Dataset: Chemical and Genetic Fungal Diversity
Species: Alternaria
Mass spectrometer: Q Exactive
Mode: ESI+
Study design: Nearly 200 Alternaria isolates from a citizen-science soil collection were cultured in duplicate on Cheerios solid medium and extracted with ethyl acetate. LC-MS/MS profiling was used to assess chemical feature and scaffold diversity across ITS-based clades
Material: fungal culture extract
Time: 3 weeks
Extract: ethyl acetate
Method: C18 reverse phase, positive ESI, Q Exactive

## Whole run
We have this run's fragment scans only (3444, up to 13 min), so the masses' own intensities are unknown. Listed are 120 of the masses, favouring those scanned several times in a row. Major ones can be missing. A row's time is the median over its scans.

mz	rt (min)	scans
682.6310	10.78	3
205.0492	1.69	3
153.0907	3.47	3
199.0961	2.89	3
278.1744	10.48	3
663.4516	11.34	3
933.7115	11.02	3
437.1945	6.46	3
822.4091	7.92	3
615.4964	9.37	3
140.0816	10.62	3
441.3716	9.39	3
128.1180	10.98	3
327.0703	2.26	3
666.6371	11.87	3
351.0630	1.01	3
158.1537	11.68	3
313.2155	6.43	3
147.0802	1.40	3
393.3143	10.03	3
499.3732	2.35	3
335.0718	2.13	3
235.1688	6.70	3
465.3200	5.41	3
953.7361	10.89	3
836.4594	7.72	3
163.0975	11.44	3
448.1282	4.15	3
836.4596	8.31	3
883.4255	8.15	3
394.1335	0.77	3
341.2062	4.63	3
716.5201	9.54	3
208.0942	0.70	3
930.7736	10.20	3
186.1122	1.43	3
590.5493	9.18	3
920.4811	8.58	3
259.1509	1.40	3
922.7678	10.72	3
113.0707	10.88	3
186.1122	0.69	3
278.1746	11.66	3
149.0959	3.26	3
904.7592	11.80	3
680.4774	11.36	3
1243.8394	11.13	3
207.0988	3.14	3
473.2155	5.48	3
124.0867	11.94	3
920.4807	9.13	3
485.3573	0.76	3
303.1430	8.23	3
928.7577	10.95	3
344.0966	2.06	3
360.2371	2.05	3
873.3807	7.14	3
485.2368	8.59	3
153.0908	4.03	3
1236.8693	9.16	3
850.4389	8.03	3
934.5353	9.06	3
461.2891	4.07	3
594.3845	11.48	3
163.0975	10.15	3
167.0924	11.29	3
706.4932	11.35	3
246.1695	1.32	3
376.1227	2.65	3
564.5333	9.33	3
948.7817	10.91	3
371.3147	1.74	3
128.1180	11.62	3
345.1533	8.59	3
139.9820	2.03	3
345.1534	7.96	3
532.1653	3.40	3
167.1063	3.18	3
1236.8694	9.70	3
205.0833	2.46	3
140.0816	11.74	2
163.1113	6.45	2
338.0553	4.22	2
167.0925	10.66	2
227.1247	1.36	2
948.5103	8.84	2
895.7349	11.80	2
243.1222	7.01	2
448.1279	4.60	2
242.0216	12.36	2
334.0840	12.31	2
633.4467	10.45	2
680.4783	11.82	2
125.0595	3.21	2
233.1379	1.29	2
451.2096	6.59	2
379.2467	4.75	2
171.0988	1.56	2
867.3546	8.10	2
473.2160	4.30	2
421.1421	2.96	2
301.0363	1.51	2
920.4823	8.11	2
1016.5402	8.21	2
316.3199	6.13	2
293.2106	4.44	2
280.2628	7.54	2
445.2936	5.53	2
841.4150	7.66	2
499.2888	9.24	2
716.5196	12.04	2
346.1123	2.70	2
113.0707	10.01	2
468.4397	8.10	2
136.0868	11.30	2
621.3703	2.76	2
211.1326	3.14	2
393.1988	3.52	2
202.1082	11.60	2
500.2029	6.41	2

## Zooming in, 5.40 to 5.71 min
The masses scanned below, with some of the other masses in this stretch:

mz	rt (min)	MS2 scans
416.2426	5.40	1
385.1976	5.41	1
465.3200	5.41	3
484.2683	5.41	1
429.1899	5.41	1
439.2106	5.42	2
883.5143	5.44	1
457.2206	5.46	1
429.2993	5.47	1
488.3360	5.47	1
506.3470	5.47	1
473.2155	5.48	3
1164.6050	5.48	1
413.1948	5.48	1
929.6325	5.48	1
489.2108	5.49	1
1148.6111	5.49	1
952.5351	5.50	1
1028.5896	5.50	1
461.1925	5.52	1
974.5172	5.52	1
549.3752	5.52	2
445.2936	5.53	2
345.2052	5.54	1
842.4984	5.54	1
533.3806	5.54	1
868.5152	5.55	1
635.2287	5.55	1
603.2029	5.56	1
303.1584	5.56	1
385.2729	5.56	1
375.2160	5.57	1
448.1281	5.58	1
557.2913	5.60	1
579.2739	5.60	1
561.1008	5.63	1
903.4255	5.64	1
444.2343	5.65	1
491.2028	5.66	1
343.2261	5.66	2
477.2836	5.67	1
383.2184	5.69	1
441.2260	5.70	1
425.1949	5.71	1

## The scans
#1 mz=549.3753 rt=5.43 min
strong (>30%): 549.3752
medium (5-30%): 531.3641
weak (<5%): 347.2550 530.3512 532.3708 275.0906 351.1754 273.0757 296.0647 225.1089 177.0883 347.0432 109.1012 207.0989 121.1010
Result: Likely formula C30H54O7 ([M+Na]+, ion C30H54NaO7+).
Peak formulas, by exact mass:
- 109.1012: C8H13+
- 121.1010: C9H13+
- 177.0883: C9H14NaO2+
- 207.0989: C10H16NaO3+
- 225.1089: C10H18NaO4+
- 347.2550: C20H36NaO3+
- 531.3641: C30H52NaO6+ (H2O lost)
- 532.3708: C30H53NaO6+•
- 549.3752: C30H54NaO7+ (precursor)

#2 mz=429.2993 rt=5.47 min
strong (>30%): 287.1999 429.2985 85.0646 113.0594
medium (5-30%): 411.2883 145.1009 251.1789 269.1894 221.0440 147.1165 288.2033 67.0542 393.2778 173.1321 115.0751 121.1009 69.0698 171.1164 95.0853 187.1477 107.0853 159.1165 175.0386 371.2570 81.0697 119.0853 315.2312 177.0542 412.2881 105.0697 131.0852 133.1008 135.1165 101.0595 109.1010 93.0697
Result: Composition C27H41O4+; not identified further.
Peak formulas, by exact mass:
- 67.0542: C5H7+
- 69.0698: C5H9+
- 81.0697: C6H9+
- 85.0646: C5H9O+
- 93.0697: C7H9+
- 95.0853: C7H11+
- 101.0595: C5H9O2+
- 105.0697: C8H9+
- 107.0853: C8H11+
- 109.1010: C8H13+
- 113.0594: C6H9O2+
- 115.0751: C6H11O2+
- 119.0853: C9H11+
- 121.1009: C9H13+
- 131.0852: C10H11+
- 133.1008: C10H13+
- 135.1165: C10H15+
- 145.1009: C11H13+
- 147.1165: C11H15+
- 159.1165: C12H15+
- 171.1164: C13H15+
- 173.1321: C13H17+
- 175.0386: C10H7O3+
- 177.0542: C10H9O3+
- 187.1477: C14H19+
- 251.1789: C19H23+ (C8H18O4 lost)
- 269.1894: C19H25O+ (C8H16O3 lost)
- 287.1999: C19H27O2+ (C8H14O2 lost)
- 315.2312: C21H31O2+ (C6H10O2 lost)
- 371.2570: C24H35O3+ (C3H6O lost)
- 393.2778: C27H37O2+ (2 H2O lost)
- 411.2883: C27H39O3+ (H2O lost)
- 429.2985: C27H41O4+ (precursor)

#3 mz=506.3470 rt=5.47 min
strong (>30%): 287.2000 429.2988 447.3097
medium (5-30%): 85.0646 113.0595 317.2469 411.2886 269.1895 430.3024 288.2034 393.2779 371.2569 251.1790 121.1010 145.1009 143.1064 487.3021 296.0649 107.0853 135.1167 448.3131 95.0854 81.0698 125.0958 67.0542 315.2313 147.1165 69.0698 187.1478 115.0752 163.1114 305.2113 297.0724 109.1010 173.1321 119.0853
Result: Likely formula C29H44O6 ([M+NH4]+, ion C29H48NO6+).
Peak formulas, by exact mass:
- 67.0542: C5H7+
- 69.0698: C5H9+
- 81.0698: C6H9+
- 85.0646: C5H9O+
- 95.0854: C7H11+
- 107.0853: C8H11+
- 109.1010: C8H13+
- 113.0595: C6H9O2+
- 115.0752: C6H11O2+
- 119.0853: C9H11+
- 121.1010: C9H13+
- 125.0958: C8H13O+
- 135.1167: C10H15+
- 143.1064: C8H15O2+
- 145.1009: C11H13+
- 147.1165: C11H15+
- 163.1114: C11H15O+
- 173.1321: C13H17+
- 187.1478: C14H19+
- 251.1790: C19H23+
- 269.1895: C19H25O+
- 287.2000: C19H27O2+
- 305.2113: C19H29O3+
- 315.2313: C21H31O2+ (C8H17NO4 lost)
- 317.2469: C21H33O2+ (C8H15NO4 lost)
- 371.2569: C24H35O3+ (C5H13NO3 lost)
- 393.2779: C27H37O2+
- 411.2886: C27H39O3+
- 429.2988: C27H41O4+ (C2H7NO2 lost)
- 447.3097: C27H43O5+ (C2H5NO lost)
Chance of each structure for C29H44O6 [M+NH4]+:
- CC(=O)OC1CC(C)COC12OC1CC3C4CC(=O)C5CC(O)CCC5(C)C4CCC3(C)C1C2C, p=16%
- other, p=84%

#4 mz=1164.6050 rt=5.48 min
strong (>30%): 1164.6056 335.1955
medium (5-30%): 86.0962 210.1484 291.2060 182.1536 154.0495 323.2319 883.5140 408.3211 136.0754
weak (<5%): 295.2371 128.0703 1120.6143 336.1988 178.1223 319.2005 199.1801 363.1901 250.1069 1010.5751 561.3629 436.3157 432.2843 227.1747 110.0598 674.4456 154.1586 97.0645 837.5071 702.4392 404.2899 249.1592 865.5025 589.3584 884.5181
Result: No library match. Formula: undetermined. Precursor loses CO2 to 1120.6143. Low-mass fragments fit 154.1586 C10H20N+, 154.0495 C7H8NO3+, 136.0754 C8H10NO+, 128.0703 C6H10NO2+, 110.0598 C6H8NO+, 97.0645 C6H9O+, 86.0962 C5H12N+. Commonly read as 86.0962 (leucine or isoleucine immonium), though other structures fit.

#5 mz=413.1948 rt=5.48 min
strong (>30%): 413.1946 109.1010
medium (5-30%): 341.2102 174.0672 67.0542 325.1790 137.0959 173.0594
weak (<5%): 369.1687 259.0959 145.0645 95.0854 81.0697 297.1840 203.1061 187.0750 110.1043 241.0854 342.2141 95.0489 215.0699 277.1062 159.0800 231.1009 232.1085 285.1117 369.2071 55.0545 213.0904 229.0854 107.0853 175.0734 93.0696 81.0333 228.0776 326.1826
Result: Likely formula C24H28O6 ([M+H]+, ion C24H29O6+).
Peak formulas, by exact mass:
- 67.0542: C5H7+
- 81.0697: C6H9+
- 95.0489: C6H7O+
- 95.0854: C7H11+
- 109.1010: C8H13+
- 137.0959: C9H13O+
- 145.0645: C10H9O+
- 173.0594: C11H9O2+
- 174.0672: C11H10O2+•
- 187.0750: C12H11O2+
- 203.1061: C13H15O2+
- 215.0699: C13H11O3+ (C11H18O3 lost)
- 241.0854: C15H13O3+ (C9H16O3 lost)
- 259.0959: C15H15O4+ (C9H14O2 lost)
- 277.1062: C15H17O5+ (C9H12O lost)
- 297.1840: C20H25O2+ (C4H4O4 lost)
- 325.1790: C21H25O3+ (C3H4O3 lost)
- 341.2102: C22H29O3+ (C2O3 lost)
- 369.1687: C22H25O5+ (C2H4O lost)
- 413.1946: C24H29O6+ (precursor)

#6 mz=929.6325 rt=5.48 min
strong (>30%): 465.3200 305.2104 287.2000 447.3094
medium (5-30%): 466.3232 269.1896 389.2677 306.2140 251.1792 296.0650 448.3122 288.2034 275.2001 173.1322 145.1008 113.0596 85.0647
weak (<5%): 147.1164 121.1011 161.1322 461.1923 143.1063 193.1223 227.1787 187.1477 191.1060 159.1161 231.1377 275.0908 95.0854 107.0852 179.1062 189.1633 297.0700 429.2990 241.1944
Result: Composition C54H89O12+; not identified further. Class: Steroids and steroid derivatives.
Peak formulas, by exact mass:
- 85.0647: C5H9O+
- 113.0596: C6H9O2+
- 121.1011: C9H13+
- 145.1008: C11H13+
- 147.1164: C11H15+
- 173.1322: C13H17+
- 251.1792: C19H23+
- 269.1896: C19H25O+
- 275.2001: C18H27O2+
- 287.2000: C19H27O2+
- 305.2104: C19H29O3+
- 389.2677: C24H37O4+
- 447.3094: C27H43O5+
- 465.3200: C27H45O6+

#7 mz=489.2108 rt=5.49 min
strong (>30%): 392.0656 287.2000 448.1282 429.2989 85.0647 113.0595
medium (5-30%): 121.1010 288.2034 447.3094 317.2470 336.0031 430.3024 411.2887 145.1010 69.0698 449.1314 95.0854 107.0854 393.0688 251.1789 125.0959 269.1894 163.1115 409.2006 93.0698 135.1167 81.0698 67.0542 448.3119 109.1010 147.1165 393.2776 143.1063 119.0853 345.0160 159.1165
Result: Tentative composition C26H33O9+. This ion alone may not settle the call.

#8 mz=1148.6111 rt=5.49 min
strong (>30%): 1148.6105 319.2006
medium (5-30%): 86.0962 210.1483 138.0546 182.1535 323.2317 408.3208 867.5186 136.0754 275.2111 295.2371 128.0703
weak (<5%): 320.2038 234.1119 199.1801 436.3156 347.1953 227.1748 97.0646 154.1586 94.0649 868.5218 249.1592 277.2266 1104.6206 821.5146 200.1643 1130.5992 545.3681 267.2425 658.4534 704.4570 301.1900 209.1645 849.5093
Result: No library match. Formula: undetermined. Low-mass fragments fit 138.0546 C7H8NO2+, 136.0754 C8H10NO+, 128.0703 C6H10NO2+, 86.0962 C5H12N+. Commonly read as 86.0962 (leucine or isoleucine immonium), though other structures fit.

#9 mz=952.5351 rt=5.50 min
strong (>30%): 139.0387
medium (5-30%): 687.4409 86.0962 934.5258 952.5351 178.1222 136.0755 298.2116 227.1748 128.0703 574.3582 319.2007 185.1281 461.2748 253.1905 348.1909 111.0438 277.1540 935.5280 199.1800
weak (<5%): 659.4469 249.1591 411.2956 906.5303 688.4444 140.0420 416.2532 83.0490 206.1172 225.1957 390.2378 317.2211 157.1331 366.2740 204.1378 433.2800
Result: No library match. Formula: undetermined. Precursor loses H2O to 934.5258. Low-mass fragments fit 139.0387 C7H7O3+, 136.0755 C8H10NO+, 128.0703 C6H10NO2+, 111.0438 C6H7O2+, 86.0962 C5H12N+. Commonly read as 86.0962 (leucine or isoleucine immonium), though other structures fit.

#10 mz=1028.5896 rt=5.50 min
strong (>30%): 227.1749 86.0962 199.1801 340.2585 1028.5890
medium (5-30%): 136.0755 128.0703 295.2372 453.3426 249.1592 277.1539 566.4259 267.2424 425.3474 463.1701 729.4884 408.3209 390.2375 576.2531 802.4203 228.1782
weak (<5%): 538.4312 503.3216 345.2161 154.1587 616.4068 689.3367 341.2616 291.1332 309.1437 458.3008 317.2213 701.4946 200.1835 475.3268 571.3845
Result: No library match. Formula: undetermined. Low-mass fragments fit 136.0755 C8H10NO+, 128.0703 C6H10NO2+, 86.0962 C5H12N+. Commonly read as 136.0755 (tyrosine immonium), 86.0962 (leucine or isoleucine immonium), though other structures fit.

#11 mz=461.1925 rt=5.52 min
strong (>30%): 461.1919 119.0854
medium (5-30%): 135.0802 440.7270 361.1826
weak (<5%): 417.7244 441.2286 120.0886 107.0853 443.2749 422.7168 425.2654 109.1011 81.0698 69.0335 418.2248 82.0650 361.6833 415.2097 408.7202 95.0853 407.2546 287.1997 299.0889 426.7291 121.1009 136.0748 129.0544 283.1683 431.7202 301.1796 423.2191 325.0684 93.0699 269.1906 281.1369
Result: Likely formula C26H30O6 ([M+Na]+, ion C26H30NaO6+). This ion alone may not settle the call.
Peak formulas, by exact mass:
- 69.0335: C4H5O+
- 81.0698: C6H9+
- 95.0853: C7H11+
- 107.0853: C8H11+
- 109.1011: C8H13+
- 119.0854: C9H11+
- 121.1009: C9H13+
- 135.0802: C9H11O+
- 287.1997: C19H27O2+ (C7H3NaO4 lost)
- 299.0889: C15H16NaO5+ (C11H14O lost)
- 461.1919: C26H30NaO6+ (precursor)

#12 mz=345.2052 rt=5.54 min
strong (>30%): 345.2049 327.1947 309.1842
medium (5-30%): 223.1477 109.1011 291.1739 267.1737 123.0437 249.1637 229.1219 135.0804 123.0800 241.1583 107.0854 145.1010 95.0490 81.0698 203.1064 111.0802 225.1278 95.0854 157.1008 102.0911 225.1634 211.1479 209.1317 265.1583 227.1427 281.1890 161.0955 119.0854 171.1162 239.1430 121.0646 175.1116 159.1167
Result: Composition C21H29O4+; not identified further.
Peak formulas, by exact mass:
- 81.0698: C6H9+
- 95.0490: C6H7O+
- 95.0854: C7H11+
- 107.0854: C8H11+
- 109.1011: C8H13+
- 111.0802: C7H11O+
- 119.0854: C9H11+
- 121.0646: C8H9O+
- 123.0437: C7H7O2+
- 123.0800: C8H11O+
- 135.0804: C9H11O+
- 145.1010: C11H13+
- 157.1008: C12H13+ (C9H16O4 lost)
- 159.1167: C12H15+ (C9H14O4 lost)
- 161.0955: C11H13O+ (C10H16O3 lost)
- 171.1162: C13H15+ (C8H14O4 lost)
- 175.1116: C12H15O+ (C9H14O3 lost)
- 203.1064: C13H15O2+ (C8H14O2 lost)
- 209.1317: C16H17+ (C5H12O4 lost)
- 211.1479: C16H19+ (C5H10O4 lost)
- 223.1477: C17H19+ (C4H10O4 lost)
- 225.1278: C16H17O+ (C5H12O3 lost)
- 225.1634: C17H21+ (C4H8O4 lost)
- 227.1427: C16H19O+ (C5H10O3 lost)
- 229.1219: C15H17O2+ (C6H12O2 lost)
- 239.1430: C17H19O+ (C4H10O3 lost)
- 241.1583: C17H21O+ (C4H8O3 lost)
- 249.1637: C19H21+
- 265.1583: C19H21O+
- 267.1737: C19H23O+ (C2H6O3 lost)
- 281.1890: C20H25O+ (CH2O2 + H2O lost)
- 291.1739: C21H23O+ (3 H2O lost)
- 309.1842: C21H25O2+ (2 H2O lost)
- 327.1947: C21H27O3+ (H2O lost)
- 345.2049: C21H29O4+ (precursor)

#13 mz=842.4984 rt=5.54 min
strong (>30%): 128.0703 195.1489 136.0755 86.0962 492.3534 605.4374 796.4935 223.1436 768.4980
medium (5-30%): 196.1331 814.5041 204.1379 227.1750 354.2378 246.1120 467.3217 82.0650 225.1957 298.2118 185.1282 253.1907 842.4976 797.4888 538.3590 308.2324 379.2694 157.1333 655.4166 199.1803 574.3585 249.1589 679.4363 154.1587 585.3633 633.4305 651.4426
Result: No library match. Formula: undetermined. Precursor loses CO to 814.5041, CH2O2 to 796.4935, C2H2O3 to 768.4980. Low-mass fragments fit 157.1333 C8H17N2O+, 154.1587 C10H20N+, 136.0755 C8H10NO+, 128.0703 C6H10NO2+, 86.0962 C5H12N+, 82.0650 C5H8N+. Commonly read as 136.0755 (tyrosine immonium), 86.0962 (leucine or isoleucine immonium), though other structures fit.

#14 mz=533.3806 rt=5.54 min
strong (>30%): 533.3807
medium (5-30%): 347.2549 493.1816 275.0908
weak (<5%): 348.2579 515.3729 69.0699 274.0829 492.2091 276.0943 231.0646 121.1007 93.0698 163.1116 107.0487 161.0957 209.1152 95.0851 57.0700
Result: Likely formula C30H54O6 ([M+Na]+, ion C30H54NaO6+). Class: Prenol lipids. This scan alone may not settle the call.
Peak formulas, by exact mass:
- 69.0699: C5H9+
- 347.2549: C20H36NaO3+ (C10H18O3 lost)
- 533.3807: C30H54NaO6+ (precursor)

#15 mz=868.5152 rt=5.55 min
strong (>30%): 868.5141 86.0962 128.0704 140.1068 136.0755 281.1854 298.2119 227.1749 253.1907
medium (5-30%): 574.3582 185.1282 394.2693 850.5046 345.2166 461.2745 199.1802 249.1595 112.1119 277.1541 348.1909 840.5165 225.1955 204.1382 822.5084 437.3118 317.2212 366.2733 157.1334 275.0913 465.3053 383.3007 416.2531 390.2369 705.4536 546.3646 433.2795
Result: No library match. Formula: undetermined. Precursor loses H2O to 850.5046, CH2O2 to 822.5084. Low-mass fragments fit 157.1334 C8H17N2O+, 140.1068 C8H14NO+, 136.0755 C8H10NO+, 128.0704 C6H10NO2+, 112.1119 C7H14N+, 86.0962 C5H12N+. Commonly read as 136.0755 (tyrosine immonium), 86.0962 (leucine or isoleucine immonium), though other structures fit.

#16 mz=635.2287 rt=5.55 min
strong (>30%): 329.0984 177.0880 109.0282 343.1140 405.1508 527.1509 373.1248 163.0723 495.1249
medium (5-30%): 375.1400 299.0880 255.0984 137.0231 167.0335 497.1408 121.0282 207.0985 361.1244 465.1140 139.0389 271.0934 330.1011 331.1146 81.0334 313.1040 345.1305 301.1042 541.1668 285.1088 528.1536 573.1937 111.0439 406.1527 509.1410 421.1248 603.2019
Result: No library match. Formula: undetermined. Low-mass fragments fit 139.0389 C7H7O3+, 111.0439 C6H7O2+, 109.0282 C6H5O2+, 81.0334 C5H5O+.

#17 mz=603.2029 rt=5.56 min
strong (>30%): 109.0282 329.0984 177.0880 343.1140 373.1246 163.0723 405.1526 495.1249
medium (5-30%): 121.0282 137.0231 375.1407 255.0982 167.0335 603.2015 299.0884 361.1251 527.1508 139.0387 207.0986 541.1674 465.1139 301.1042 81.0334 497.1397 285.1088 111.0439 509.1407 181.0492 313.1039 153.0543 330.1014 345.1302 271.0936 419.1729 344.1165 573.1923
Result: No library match. Formula: undetermined. Low-mass fragments fit 153.0543 C8H9O3+, 139.0387 C7H7O3+, 111.0439 C6H7O2+, 109.0282 C6H5O2+, 81.0334 C5H5O+.

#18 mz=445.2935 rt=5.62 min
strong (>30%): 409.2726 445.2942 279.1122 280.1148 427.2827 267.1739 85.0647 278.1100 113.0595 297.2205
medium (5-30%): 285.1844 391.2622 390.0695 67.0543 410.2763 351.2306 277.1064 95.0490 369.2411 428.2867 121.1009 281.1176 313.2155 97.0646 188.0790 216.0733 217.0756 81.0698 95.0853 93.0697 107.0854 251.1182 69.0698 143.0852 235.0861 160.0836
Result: Likely formula C27H40O5 ([M+H]+, ion C27H41O5+).
Peak formulas, by exact mass:
- 67.0543: C5H7+
- 69.0698: C5H9+
- 81.0698: C6H9+
- 85.0647: C5H9O+
- 93.0697: C7H9+
- 95.0490: C6H7O+
- 95.0853: C7H11+
- 97.0646: C6H9O+
- 107.0854: C8H11+
- 113.0595: C6H9O2+
- 121.1009: C9H13+
- 143.0852: C11H11+
- 267.1739: C19H23O+ (C8H18O4 lost)
- 277.1064: C15H17O5+ (C12H24 lost)
- 285.1844: C19H25O2+ (C8H16O3 lost)
- 297.2205: C21H29O+ (C6H12O4 lost)
- 313.2155: C21H29O2+ (C6H12O3 lost)
- 351.2306: C24H31O2+
- 369.2411: C24H33O3+ (C3H8O2 lost)
- 391.2622: C27H35O2+ (3 H2O lost)
- 409.2726: C27H37O3+ (2 H2O lost)
- 427.2827: C27H39O4+ (H2O lost)
- 445.2942: C27H41O5+ (precursor)

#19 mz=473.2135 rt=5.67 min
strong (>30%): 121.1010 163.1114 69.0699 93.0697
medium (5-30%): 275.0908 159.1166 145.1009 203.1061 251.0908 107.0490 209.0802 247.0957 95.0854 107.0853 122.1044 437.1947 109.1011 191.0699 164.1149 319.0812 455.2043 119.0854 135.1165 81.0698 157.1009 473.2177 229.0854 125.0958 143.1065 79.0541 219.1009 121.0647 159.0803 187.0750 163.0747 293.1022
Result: Likely formula C26H32O8 ([M+H]+, ion C26H33O8+).
Peak formulas, by exact mass:
- 69.0699: C5H9+
- 79.0541: C6H7+
- 81.0698: C6H9+
- 93.0697: C7H9+
- 95.0854: C7H11+
- 107.0490: C7H7O+
- 107.0853: C8H11+
- 109.1011: C8H13+
- 119.0854: C9H11+
- 121.0647: C8H9O+
- 121.1010: C9H13+
- 125.0958: C8H13O+
- 135.1165: C10H15+
- 143.1065: C8H15O2+
- 145.1009: C11H13+
- 157.1009: C12H13+
- 159.0803: C11H11O+
- 159.1166: C12H15+
- 163.0747: C10H11O2+
- 163.1114: C11H15O+
- 187.0750: C12H11O2+
- 191.0699: C11H11O3+
- 203.1061: C13H15O2+
- 209.0802: C11H13O4+
- 219.1009: C13H15O3+
- 229.0854: C14H13O3+
- 247.0957: C14H15O4+
- 251.0908: C13H15O5+
- 275.0908: C15H15O5+ (C11H18O3 lost)
- 293.1022: C15H17O6+ (C11H16O2 lost)
- 319.0812: C16H15O7+ (C10H18O lost)
- 437.1947: C26H29O6+ (2 H2O lost)
- 455.2043: C26H31O7+ (H2O lost)
- 473.2177: C26H33O8+ (precursor)

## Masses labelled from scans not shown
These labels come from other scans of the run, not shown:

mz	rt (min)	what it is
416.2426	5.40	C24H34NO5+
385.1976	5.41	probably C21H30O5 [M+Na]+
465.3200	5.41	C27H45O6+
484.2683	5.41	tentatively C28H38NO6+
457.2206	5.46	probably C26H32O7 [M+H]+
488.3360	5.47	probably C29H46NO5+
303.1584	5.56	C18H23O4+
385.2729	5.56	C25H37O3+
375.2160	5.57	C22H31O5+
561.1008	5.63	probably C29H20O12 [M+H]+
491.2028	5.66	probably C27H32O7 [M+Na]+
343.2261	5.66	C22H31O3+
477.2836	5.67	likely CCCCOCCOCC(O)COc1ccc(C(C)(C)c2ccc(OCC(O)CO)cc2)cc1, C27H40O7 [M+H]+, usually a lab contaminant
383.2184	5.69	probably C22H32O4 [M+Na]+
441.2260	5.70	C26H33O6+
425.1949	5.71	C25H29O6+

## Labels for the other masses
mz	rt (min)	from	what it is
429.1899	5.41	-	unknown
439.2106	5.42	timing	probably [M+H-H2O]+ of the molecule that gives 457.2206 (C26H32O7)
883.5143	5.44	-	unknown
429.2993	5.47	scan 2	C27H41O4+
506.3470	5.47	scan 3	probably C29H44O6 [M+NH4]+
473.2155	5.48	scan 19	probably C26H32O8 [M+H]+
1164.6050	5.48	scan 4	unknown
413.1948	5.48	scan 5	probably C24H28O6 [M+H]+
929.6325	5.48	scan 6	C54H89O12+
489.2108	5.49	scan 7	tentatively C26H33O9+
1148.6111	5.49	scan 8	unknown
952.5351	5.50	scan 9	unknown
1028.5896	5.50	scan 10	unknown
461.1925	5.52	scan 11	probably C26H30O6 [M+Na]+
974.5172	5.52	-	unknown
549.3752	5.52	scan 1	probably C30H54O7 [M+Na]+
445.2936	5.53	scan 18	probably C27H40O5 [M+H]+
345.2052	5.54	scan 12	C21H29O4+
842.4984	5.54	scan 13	unknown
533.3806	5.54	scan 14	probably C30H54O6 [M+Na]+
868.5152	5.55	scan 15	unknown
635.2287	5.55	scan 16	unknown
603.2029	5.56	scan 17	unknown
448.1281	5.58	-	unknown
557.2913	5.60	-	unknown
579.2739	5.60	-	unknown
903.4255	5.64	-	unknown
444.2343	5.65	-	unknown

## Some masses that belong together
- At 5.46 min, 2 masses probably come from one molecule, C26H32O7: 457.2206 [M+H]+ and 439.2106 [M+H-H2O]+.